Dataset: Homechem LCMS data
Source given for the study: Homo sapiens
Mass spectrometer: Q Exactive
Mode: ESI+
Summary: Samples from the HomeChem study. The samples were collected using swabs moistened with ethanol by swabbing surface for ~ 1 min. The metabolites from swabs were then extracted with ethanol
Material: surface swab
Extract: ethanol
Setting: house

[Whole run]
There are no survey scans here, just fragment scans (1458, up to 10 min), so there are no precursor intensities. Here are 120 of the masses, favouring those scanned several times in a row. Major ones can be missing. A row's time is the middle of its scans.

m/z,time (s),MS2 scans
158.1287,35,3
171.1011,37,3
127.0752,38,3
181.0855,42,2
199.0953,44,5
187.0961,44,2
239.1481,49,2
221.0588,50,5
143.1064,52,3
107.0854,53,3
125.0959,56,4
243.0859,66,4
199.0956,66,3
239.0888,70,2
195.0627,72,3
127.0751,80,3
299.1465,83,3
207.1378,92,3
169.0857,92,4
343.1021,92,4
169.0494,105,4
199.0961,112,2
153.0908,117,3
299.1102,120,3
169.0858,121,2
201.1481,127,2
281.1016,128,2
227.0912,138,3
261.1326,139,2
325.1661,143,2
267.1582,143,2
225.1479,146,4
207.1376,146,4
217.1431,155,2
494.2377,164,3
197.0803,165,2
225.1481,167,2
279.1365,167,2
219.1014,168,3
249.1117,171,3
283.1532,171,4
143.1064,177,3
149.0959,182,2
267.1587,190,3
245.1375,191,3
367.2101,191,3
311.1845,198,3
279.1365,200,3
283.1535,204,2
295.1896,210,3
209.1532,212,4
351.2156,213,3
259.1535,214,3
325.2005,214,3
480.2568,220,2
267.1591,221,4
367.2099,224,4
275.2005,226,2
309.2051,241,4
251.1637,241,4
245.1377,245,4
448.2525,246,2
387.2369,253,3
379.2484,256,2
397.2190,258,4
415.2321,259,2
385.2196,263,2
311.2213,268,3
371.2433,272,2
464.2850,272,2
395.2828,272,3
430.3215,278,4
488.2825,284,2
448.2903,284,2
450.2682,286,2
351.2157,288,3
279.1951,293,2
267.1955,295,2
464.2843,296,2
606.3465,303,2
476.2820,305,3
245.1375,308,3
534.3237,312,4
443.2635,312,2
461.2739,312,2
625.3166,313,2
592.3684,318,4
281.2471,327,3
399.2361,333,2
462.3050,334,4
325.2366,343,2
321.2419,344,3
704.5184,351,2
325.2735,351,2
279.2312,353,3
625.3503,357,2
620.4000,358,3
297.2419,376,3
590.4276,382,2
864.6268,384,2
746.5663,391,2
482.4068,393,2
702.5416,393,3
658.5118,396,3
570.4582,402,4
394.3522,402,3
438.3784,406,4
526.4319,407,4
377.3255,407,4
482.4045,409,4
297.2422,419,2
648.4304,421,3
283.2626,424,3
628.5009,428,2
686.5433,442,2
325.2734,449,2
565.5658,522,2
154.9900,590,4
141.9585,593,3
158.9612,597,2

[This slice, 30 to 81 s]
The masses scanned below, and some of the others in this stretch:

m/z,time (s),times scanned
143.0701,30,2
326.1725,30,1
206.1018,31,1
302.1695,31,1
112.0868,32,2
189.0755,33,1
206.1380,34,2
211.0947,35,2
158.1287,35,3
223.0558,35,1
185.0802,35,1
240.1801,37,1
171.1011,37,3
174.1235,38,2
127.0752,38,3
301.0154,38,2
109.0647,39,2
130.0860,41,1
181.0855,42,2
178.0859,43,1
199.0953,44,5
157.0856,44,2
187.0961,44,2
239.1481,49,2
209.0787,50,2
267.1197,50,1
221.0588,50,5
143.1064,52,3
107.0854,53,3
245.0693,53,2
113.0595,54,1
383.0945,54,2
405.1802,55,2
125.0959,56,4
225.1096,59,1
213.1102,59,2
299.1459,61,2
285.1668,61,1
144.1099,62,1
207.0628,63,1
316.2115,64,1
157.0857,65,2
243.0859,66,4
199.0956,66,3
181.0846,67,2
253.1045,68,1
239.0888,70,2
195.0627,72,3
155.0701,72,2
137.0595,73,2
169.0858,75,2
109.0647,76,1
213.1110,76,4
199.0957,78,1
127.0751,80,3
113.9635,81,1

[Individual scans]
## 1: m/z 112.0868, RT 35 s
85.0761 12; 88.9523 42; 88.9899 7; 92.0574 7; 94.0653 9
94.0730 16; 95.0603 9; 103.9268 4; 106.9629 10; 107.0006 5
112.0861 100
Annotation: Likely formula C5H9N3 ([M+H]+, ion C5H10N3+).

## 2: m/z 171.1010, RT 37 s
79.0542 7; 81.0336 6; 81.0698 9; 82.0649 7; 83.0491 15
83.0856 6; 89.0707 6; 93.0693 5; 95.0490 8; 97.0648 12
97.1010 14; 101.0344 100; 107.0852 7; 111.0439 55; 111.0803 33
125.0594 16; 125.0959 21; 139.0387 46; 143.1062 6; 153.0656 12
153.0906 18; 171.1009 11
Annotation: Likely formula C9H14O3 ([M+H]+, ion C9H15O3+). (p = 0.87).
Peak assignments:
  79.0542 = C6H7+
  81.0336 = C5H5O+
  81.0698 = C6H9+
  83.0491 = C5H7O+
  83.0856 = C6H11+
  93.0693 = C7H9+
  95.0490 = C6H7O+
  97.0648 = C6H9O+
  97.1010 = C7H13+
  107.0852 = C8H11+
  111.0439 = C6H7O2+
  111.0803 = C7H11O+
  125.0594 = C7H9O2+
  143.1062 = C8H15O2+
  153.0906 = C9H13O2+
  171.1009 = C9H15O3+ (precursor)
Ranked candidates for C9H14O3 [M+H]+:
  4-hydroxybut-2-enyl 2-methylbut-2-enoate, CC=C(C)C(=O)OCC=CCO 0.16
  4-hydroxybut-2-enyl 3-methylbut-2-enoate, CC(C)=CC(=O)OCC=CCO 0.06
  none of these 0.78

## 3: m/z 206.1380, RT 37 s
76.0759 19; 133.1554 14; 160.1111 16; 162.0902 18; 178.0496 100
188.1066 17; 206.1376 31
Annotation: The ion is C9H20NO4+. A better scan would help confirm this.

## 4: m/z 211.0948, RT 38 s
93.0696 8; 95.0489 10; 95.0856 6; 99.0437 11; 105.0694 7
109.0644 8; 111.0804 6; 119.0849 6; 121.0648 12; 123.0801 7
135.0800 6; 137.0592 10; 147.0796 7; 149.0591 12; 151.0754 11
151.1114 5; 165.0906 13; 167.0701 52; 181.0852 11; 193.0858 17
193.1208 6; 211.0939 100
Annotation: Tentative composition C9H16NaO4+. A better scan would help confirm this.

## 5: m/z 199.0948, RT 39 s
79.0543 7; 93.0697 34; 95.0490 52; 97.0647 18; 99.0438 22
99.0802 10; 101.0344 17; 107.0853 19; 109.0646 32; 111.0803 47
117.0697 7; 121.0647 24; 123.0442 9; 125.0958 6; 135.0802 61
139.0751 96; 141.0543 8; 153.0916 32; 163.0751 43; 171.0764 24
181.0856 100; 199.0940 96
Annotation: Small ions: 171.0764 C7H11N2O3+, 141.0543 C7H9O3+, 123.0442 C7H7O2+, 121.0647 C8H9O+, 111.0803 C7H11O+, 109.0646 C7H9O+, 107.0853 C8H11+, 99.0802 C6H11O+, 99.0438 C5H7O2+, 97.0647 C6H9O+, 95.0490 C6H7O+, 93.0697 C7H9+, 79.0543 C6H7+.

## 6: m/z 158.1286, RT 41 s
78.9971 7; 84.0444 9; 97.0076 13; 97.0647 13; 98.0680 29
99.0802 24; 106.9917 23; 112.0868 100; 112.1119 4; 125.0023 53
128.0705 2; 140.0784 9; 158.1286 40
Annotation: Tentative composition C7H16N3O+. (p = 0.75).
Peak assignments:
  84.0444 = C4H6NO+
  97.0647 = C6H9O+
  99.0802 = C6H11O+
  112.0868 = C5H10N3+
  158.1286 = C7H16N3O+ (precursor)

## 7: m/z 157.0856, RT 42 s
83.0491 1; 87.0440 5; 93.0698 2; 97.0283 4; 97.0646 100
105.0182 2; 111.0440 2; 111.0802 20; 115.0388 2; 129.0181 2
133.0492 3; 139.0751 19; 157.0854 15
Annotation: The ion is C8H13O3+. A better scan would help confirm this. (p = 0.98).
Peak assignments:
  87.0440 = C4H7O2+
  97.0283 = C5H5O2+
  97.0646 = C6H9O+
  111.0802 = C7H11O+
  139.0751 = C8H11O2+
  157.0854 = C8H13O3+ (precursor)

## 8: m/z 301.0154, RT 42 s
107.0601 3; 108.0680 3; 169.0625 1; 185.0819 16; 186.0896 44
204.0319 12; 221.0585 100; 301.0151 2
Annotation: Mass differences fit SO3 to 221.0585. Formula candidates: C10H10ClN4O3S+, score 0.41.

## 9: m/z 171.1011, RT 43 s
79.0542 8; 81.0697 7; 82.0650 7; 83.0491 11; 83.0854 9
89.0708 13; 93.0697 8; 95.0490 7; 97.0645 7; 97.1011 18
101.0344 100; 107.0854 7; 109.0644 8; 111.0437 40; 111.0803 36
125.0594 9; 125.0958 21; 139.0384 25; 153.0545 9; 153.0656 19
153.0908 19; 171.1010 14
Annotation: Likely formula C9H14O3 ([M+H]+, ion C9H15O3+).

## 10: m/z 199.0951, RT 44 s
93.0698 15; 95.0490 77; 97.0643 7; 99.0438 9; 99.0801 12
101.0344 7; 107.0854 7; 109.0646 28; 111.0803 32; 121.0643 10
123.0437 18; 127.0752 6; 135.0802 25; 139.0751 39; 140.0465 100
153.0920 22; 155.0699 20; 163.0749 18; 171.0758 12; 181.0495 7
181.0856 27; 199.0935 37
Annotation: Mass differences fit H2O to 181.0856, 2 H2O to 163.0749, C2H4O2 to 139.0751. Small ions: 171.0758 C7H11N2O3+, 155.0699 C8H11O3+, 127.0752 C7H11O2+, 123.0437 C7H7O2+, 121.0643 C8H9O+, 111.0803 C7H11O+, 109.0646 C7H9O+, 107.0854 C8H11+, 99.0801 C6H11O+, 99.0438 C5H7O2+, 97.0643 C6H9O+, 95.0490 C6H7O+, 93.0698 C7H9+.

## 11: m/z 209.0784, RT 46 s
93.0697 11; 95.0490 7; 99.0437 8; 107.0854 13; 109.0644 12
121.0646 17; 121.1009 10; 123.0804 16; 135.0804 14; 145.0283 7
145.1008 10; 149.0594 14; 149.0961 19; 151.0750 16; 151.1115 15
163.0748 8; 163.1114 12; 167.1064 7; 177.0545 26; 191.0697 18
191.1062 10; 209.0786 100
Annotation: Likely formula C9H14O4 ([M+Na]+, ion C9H14NaO4+). This ion alone may not settle the call. (p = 0.89).
Peak assignments:
  93.0697 = C7H9+
  95.0490 = C6H7O+
  99.0437 = C5H7O2+
  107.0854 = C8H11+
  109.0644 = C7H9O+
  121.0646 = C8H9O+
  123.0804 = C8H11O+
  149.0594 = C9H9O2+
  151.0750 = C9H11O2+
  209.0786 = C9H14NaO4+ (precursor)

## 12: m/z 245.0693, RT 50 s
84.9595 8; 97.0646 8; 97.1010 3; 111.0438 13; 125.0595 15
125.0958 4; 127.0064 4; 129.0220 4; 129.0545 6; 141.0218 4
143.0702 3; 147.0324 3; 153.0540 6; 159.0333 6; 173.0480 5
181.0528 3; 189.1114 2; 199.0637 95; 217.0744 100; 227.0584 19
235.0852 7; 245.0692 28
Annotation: Reads as metal adduct ion. (p = 0.85)

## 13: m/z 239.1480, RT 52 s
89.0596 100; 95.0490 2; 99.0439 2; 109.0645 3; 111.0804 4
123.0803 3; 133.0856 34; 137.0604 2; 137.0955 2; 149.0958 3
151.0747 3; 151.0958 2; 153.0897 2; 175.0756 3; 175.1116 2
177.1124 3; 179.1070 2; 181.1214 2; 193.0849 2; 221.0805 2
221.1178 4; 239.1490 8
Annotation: Likely pentaethylene glycol, OCCOCCOCCOCCOCCO (C10H22O6, [M+H]+). (p = 0.87). Likely class: Organooxygen compounds.
Peak assignments:
  89.0596 = C4H9O2+ (*CCOCCO)
  133.0856 = C6H13O3+ (*CCOCCOCCO)
  239.1490 = C10H23O6+ (precursor)
Ranked candidates for C10H22O6 [M+H]+:
  pentaethylene glycol, OCCOCCOCCOCCOCCO 0.87
  none of these 0.13

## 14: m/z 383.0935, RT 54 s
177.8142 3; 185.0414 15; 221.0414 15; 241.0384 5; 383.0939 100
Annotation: Likely formula C15H20O10 ([M+Na]+, ion C15H20NaO10+). (p = 0.98).
Peak assignments:
  185.0414 = C6H10NaO5+
  221.0414 = C9H10NaO5+
  383.0939 = C15H20NaO10+ (precursor)
Ranked candidates for C15H20O10 [M+Na]+:
  Benzoic acid + 1O, 2MeO, O-Hex, COc1cc(C(=O)OC2OC(CO)C(O)C(O)C2O)cc(OC)c1O 0.04
  Glucosyringic acid, COc1cc(C(=O)O)cc(OC)c1OC1OC(CO)C(O)C(O)C1O 0.04
  COc1cc(C(=O)OC2OC(CO)C(O)C(O)C2O)cc(O)c1OC 0.03
  none of these 0.89

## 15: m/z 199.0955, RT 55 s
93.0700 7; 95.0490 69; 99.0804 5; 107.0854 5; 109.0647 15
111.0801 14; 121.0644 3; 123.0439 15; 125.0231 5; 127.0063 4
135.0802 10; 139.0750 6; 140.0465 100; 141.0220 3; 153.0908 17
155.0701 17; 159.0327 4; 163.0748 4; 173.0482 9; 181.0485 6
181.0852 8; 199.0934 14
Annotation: Likely formula C10H14O4 ([M+H]+, ion C10H15O4+). A better scan would help confirm this. (p = 0.70).
Peak assignments:
  93.0700 = C7H9+
  95.0490 = C6H7O+
  99.0804 = C6H11O+
  107.0854 = C8H11+
  109.0647 = C7H9O+
  111.0801 = C7H11O+
  123.0439 = C7H7O2+
  125.0231 = C6H5O3+
  139.0750 = C8H11O2+
  140.0465 = C7H8O3+•
  153.0908 = C9H13O2+
  155.0701 = C8H11O3+
  181.0852 = C10H13O3+

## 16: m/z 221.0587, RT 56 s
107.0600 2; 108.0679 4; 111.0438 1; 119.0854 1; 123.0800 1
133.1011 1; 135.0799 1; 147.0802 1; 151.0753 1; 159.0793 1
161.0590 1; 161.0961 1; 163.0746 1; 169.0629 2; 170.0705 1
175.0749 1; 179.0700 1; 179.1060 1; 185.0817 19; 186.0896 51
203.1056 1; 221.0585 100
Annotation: Likely formula C10H9ClN4 ([M+H]+, ion C10H10ClN4+). A better scan would help confirm this. (p = 0.91).
Peak assignments:
  185.0817 = C10H9N4+
  186.0896 = C10H10N4+•
  221.0585 = C10H10ClN4+ (precursor)
Ranked candidates for C10H9ClN4 [M+H]+:
  4-N-(6-chloropyridazin-3-yl)benzene-1,4-diamine, Nc1ccc(Nc2ccc(Cl)nn2)cc1 0.26
  4-N-(5-chloropyrimidin-2-yl)benzene-1,4-diamine, Nc1ccc(Nc2ncc(Cl)cn2)cc1 0.04
  Nc1ccc(Nc2nccc(Cl)n2)cc1 (in silico) 0.03
  none of these 0.67

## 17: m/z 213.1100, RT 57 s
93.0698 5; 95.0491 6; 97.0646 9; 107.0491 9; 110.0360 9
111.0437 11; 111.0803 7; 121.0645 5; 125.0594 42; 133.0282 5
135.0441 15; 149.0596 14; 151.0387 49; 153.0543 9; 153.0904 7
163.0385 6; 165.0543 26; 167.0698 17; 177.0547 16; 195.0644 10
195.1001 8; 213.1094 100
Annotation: Tentative composition C9H18NaO4+. A better scan would help confirm this.

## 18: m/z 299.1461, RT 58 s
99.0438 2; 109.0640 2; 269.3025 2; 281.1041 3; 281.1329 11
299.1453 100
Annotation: The ion is C13H24NaO6+. A better scan would help confirm this.

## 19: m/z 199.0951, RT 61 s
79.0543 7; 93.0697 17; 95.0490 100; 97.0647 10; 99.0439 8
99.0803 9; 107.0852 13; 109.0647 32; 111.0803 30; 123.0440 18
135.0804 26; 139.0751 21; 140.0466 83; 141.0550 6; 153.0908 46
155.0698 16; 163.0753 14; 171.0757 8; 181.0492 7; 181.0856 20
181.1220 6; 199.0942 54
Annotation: Mass differences fit H2O to 181.0856, CH2O2 to 153.0908, C2H4O2 to 139.0751. Small ions: 171.0757 C7H11N2O3+, 155.0698 C8H11O3+, 141.0550 C7H9O3+, 123.0440 C7H7O2+, 111.0803 C7H11O+, 109.0647 C7H9O+, 107.0852 C8H11+, 99.0803 C6H11O+, 99.0439 C5H7O2+, 97.0647 C6H9O+, 95.0490 C6H7O+, 93.0697 C7H9+, 79.0543 C6H7+.

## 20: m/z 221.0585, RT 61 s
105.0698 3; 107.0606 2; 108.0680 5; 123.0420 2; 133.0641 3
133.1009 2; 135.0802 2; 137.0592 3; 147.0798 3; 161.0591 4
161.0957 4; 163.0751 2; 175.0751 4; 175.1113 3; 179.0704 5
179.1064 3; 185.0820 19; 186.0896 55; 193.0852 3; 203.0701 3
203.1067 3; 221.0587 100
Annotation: Likely formula C10H9ClN4 ([M+H]+, ion C10H10ClN4+). A better scan would help confirm this. (p = 0.78).
Peak assignments:
  105.0698 = C8H9+
  107.0606 = C6H7N2+
  185.0820 = C10H9N4+
  186.0896 = C10H10N4+•
  221.0587 = C10H10ClN4+ (precursor)

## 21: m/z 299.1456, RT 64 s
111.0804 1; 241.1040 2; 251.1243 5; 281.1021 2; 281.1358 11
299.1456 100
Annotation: Tentative composition C13H24NaO6+. (p = 0.56).
Peak assignments:
  111.0804 = C7H11O+
  241.1040 = C10H18NaO5+
  251.1243 = C12H20NaO4+
  281.1358 = C13H22NaO5+
  299.1456 = C13H24NaO6+ (precursor)

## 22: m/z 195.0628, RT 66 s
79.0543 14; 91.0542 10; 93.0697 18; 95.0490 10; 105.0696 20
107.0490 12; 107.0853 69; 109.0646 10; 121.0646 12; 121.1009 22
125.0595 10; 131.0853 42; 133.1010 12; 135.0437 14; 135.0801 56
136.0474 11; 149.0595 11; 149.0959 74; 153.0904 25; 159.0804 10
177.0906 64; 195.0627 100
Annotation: Tentative composition C8H12NaO4+.

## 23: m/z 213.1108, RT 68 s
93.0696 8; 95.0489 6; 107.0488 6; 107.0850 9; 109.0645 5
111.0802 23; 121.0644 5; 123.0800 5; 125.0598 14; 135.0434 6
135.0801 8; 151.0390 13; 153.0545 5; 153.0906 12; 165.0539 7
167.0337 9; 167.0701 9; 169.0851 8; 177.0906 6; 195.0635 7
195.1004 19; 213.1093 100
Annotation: Mass differences fit H2O to 195.1004, 2 H2O to 177.0906, C2H6O to 167.0701, C2H4O2 to 153.0906. Small ions: 153.0545 C8H9O3+, 125.0598 C7H9O2+, 123.0800 C8H11O+, 121.0644 C8H9O+, 111.0802 C7H11O+, 109.0645 C7H9O+, 107.0850 C8H11+, 107.0488 C7H7O+, 95.0489 C6H7O+, 93.0696 C7H9+.

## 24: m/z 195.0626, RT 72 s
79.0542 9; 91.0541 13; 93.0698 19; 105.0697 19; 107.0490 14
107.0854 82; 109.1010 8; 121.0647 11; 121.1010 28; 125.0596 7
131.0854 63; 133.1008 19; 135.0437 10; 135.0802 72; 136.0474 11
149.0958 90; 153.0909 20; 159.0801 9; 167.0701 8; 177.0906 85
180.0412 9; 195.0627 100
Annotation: Tentative composition C8H12NaO4+.

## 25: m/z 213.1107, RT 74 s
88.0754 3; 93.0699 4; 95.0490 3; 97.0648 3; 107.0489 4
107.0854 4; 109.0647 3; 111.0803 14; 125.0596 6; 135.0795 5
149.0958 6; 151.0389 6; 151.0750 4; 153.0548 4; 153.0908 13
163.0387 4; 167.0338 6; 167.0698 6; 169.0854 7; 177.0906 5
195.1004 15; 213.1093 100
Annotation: Mass differences fit H2O to 195.1004, C2H6O to 167.0698, C2H4O2 to 153.0908, CH2O2 + H2O to 149.0958. Small ions: 153.0548 C8H9O3+, 149.0958 C10H13O+, 125.0596 C7H9O2+, 111.0803 C7H11O+, 109.0647 C7H9O+, 107.0854 C8H11+, 107.0489 C7H7O+, 97.0648 C6H9O+, 95.0490 C6H7O+, 93.0699 C7H9+, 88.0754 C4H10NO+.

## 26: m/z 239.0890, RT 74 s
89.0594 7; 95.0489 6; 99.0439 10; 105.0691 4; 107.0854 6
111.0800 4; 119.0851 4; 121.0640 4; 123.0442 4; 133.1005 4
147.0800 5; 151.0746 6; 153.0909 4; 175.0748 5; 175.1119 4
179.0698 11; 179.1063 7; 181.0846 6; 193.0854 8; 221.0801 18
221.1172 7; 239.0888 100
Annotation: Likely formula C10H16O5 ([M+Na]+, ion C10H16NaO5+). A better scan would help confirm this. (p = 0.83).
Peak assignments:
  89.0594 = C4H9O2+
  95.0489 = C6H7O+
  99.0439 = C5H7O2+
  105.0691 = C8H9+
  107.0854 = C8H11+
  111.0800 = C7H11O+
  119.0851 = C9H11+
  121.0640 = C8H9O+
  123.0442 = C7H7O2+
  147.0800 = C10H11O+
  151.0746 = C9H11O2+
  153.0909 = C9H13O2+
  179.0698 = C10H11O3+
  239.0888 = C10H16NaO5+ (precursor)

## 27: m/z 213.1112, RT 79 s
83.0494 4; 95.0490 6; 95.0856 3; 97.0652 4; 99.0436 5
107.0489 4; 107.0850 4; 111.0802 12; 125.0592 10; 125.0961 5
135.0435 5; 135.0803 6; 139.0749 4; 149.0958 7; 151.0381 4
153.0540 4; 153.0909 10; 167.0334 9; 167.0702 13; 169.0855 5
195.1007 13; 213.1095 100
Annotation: Mass differences fit H2O to 195.1007, C2H6O to 167.0702, C2H4O2 to 153.0909, CH2O2 + H2O to 149.0958. Small ions: 167.0702 C9H11O3+, 153.0909 C9H13O2+, 149.0958 C10H13O+, 125.0592 C7H9O2+, 111.0802 C7H11O+, 107.0850 C8H11+, 107.0489 C7H7O+, 99.0436 C5H7O2+, 97.0652 C6H9O+, 95.0856 C7H11+, 95.0490 C6H7O+, 83.0494 C5H7O+.

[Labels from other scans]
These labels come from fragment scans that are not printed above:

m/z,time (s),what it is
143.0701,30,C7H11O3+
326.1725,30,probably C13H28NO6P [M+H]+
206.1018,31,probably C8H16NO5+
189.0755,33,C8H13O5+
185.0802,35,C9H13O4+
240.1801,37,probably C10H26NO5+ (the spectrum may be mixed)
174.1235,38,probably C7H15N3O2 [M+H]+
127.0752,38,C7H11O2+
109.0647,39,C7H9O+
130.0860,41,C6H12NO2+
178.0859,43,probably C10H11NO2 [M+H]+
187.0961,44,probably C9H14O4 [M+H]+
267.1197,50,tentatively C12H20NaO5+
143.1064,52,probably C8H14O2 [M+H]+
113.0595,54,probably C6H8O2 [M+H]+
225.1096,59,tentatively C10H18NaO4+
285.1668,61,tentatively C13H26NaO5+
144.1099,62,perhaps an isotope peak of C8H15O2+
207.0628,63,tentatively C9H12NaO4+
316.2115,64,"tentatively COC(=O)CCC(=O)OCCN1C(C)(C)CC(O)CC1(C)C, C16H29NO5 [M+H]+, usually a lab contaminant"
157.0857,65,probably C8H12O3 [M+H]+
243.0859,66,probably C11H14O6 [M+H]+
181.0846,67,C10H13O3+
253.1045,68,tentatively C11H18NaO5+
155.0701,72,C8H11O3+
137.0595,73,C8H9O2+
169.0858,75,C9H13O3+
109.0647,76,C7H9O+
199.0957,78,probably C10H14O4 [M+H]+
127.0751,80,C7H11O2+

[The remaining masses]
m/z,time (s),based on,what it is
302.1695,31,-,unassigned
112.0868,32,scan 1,probably C5H9N3 [M+H]+
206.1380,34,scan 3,probably C9H20NO4+
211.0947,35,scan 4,tentatively C9H16NaO4+
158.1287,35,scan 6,tentatively C7H16N3O+
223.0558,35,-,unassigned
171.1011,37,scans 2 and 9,probably C9H14O3 [M+H]+
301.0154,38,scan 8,unassigned
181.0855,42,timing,probably [M+H-H2O]+ of the molecule that gives 199.0953 (C10H14O4)
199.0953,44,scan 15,probably C10H14O4 [M+H]+
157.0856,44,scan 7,probably C8H13O3+
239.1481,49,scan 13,"likely pentaethylene glycol, C10H22O6 [M+H]+, usually a lab contaminant"
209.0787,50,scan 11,probably C9H14O4 [M+Na]+
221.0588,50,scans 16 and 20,probably C10H9ClN4 [M+H]+
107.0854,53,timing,probably [M+H-2H2O]+ of the molecule that gives 143.1064 (C8H14O2)
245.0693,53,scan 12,probably a metal adduct ion
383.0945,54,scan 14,probably C15H20O10 [M+Na]+
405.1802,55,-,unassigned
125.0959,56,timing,probably [M+H-H2O]+ of the molecule that gives 143.1064 (C8H14O2)
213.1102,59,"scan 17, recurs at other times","tentatively C9H18NaO4+ (perhaps background, or a peak's tail)"
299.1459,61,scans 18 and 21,probably C13H24NaO6+
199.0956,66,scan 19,unassigned
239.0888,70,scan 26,probably C10H16O5 [M+Na]+
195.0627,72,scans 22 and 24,tentatively C8H12NaO4+
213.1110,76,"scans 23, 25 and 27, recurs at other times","unassigned (perhaps background, or a peak's tail)"
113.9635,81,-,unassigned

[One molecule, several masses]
- At 44 s, 2 masses probably come from one molecule, C10H14O4: 199.0953 [M+H]+ and 181.0855 [M+H-H2O]+.
- At 52 s, 3 masses probably come from one molecule, C8H14O2: 143.1064 [M+H]+, 125.0959 [M+H-H2O]+ and 107.0854 [M+H-2H2O]+.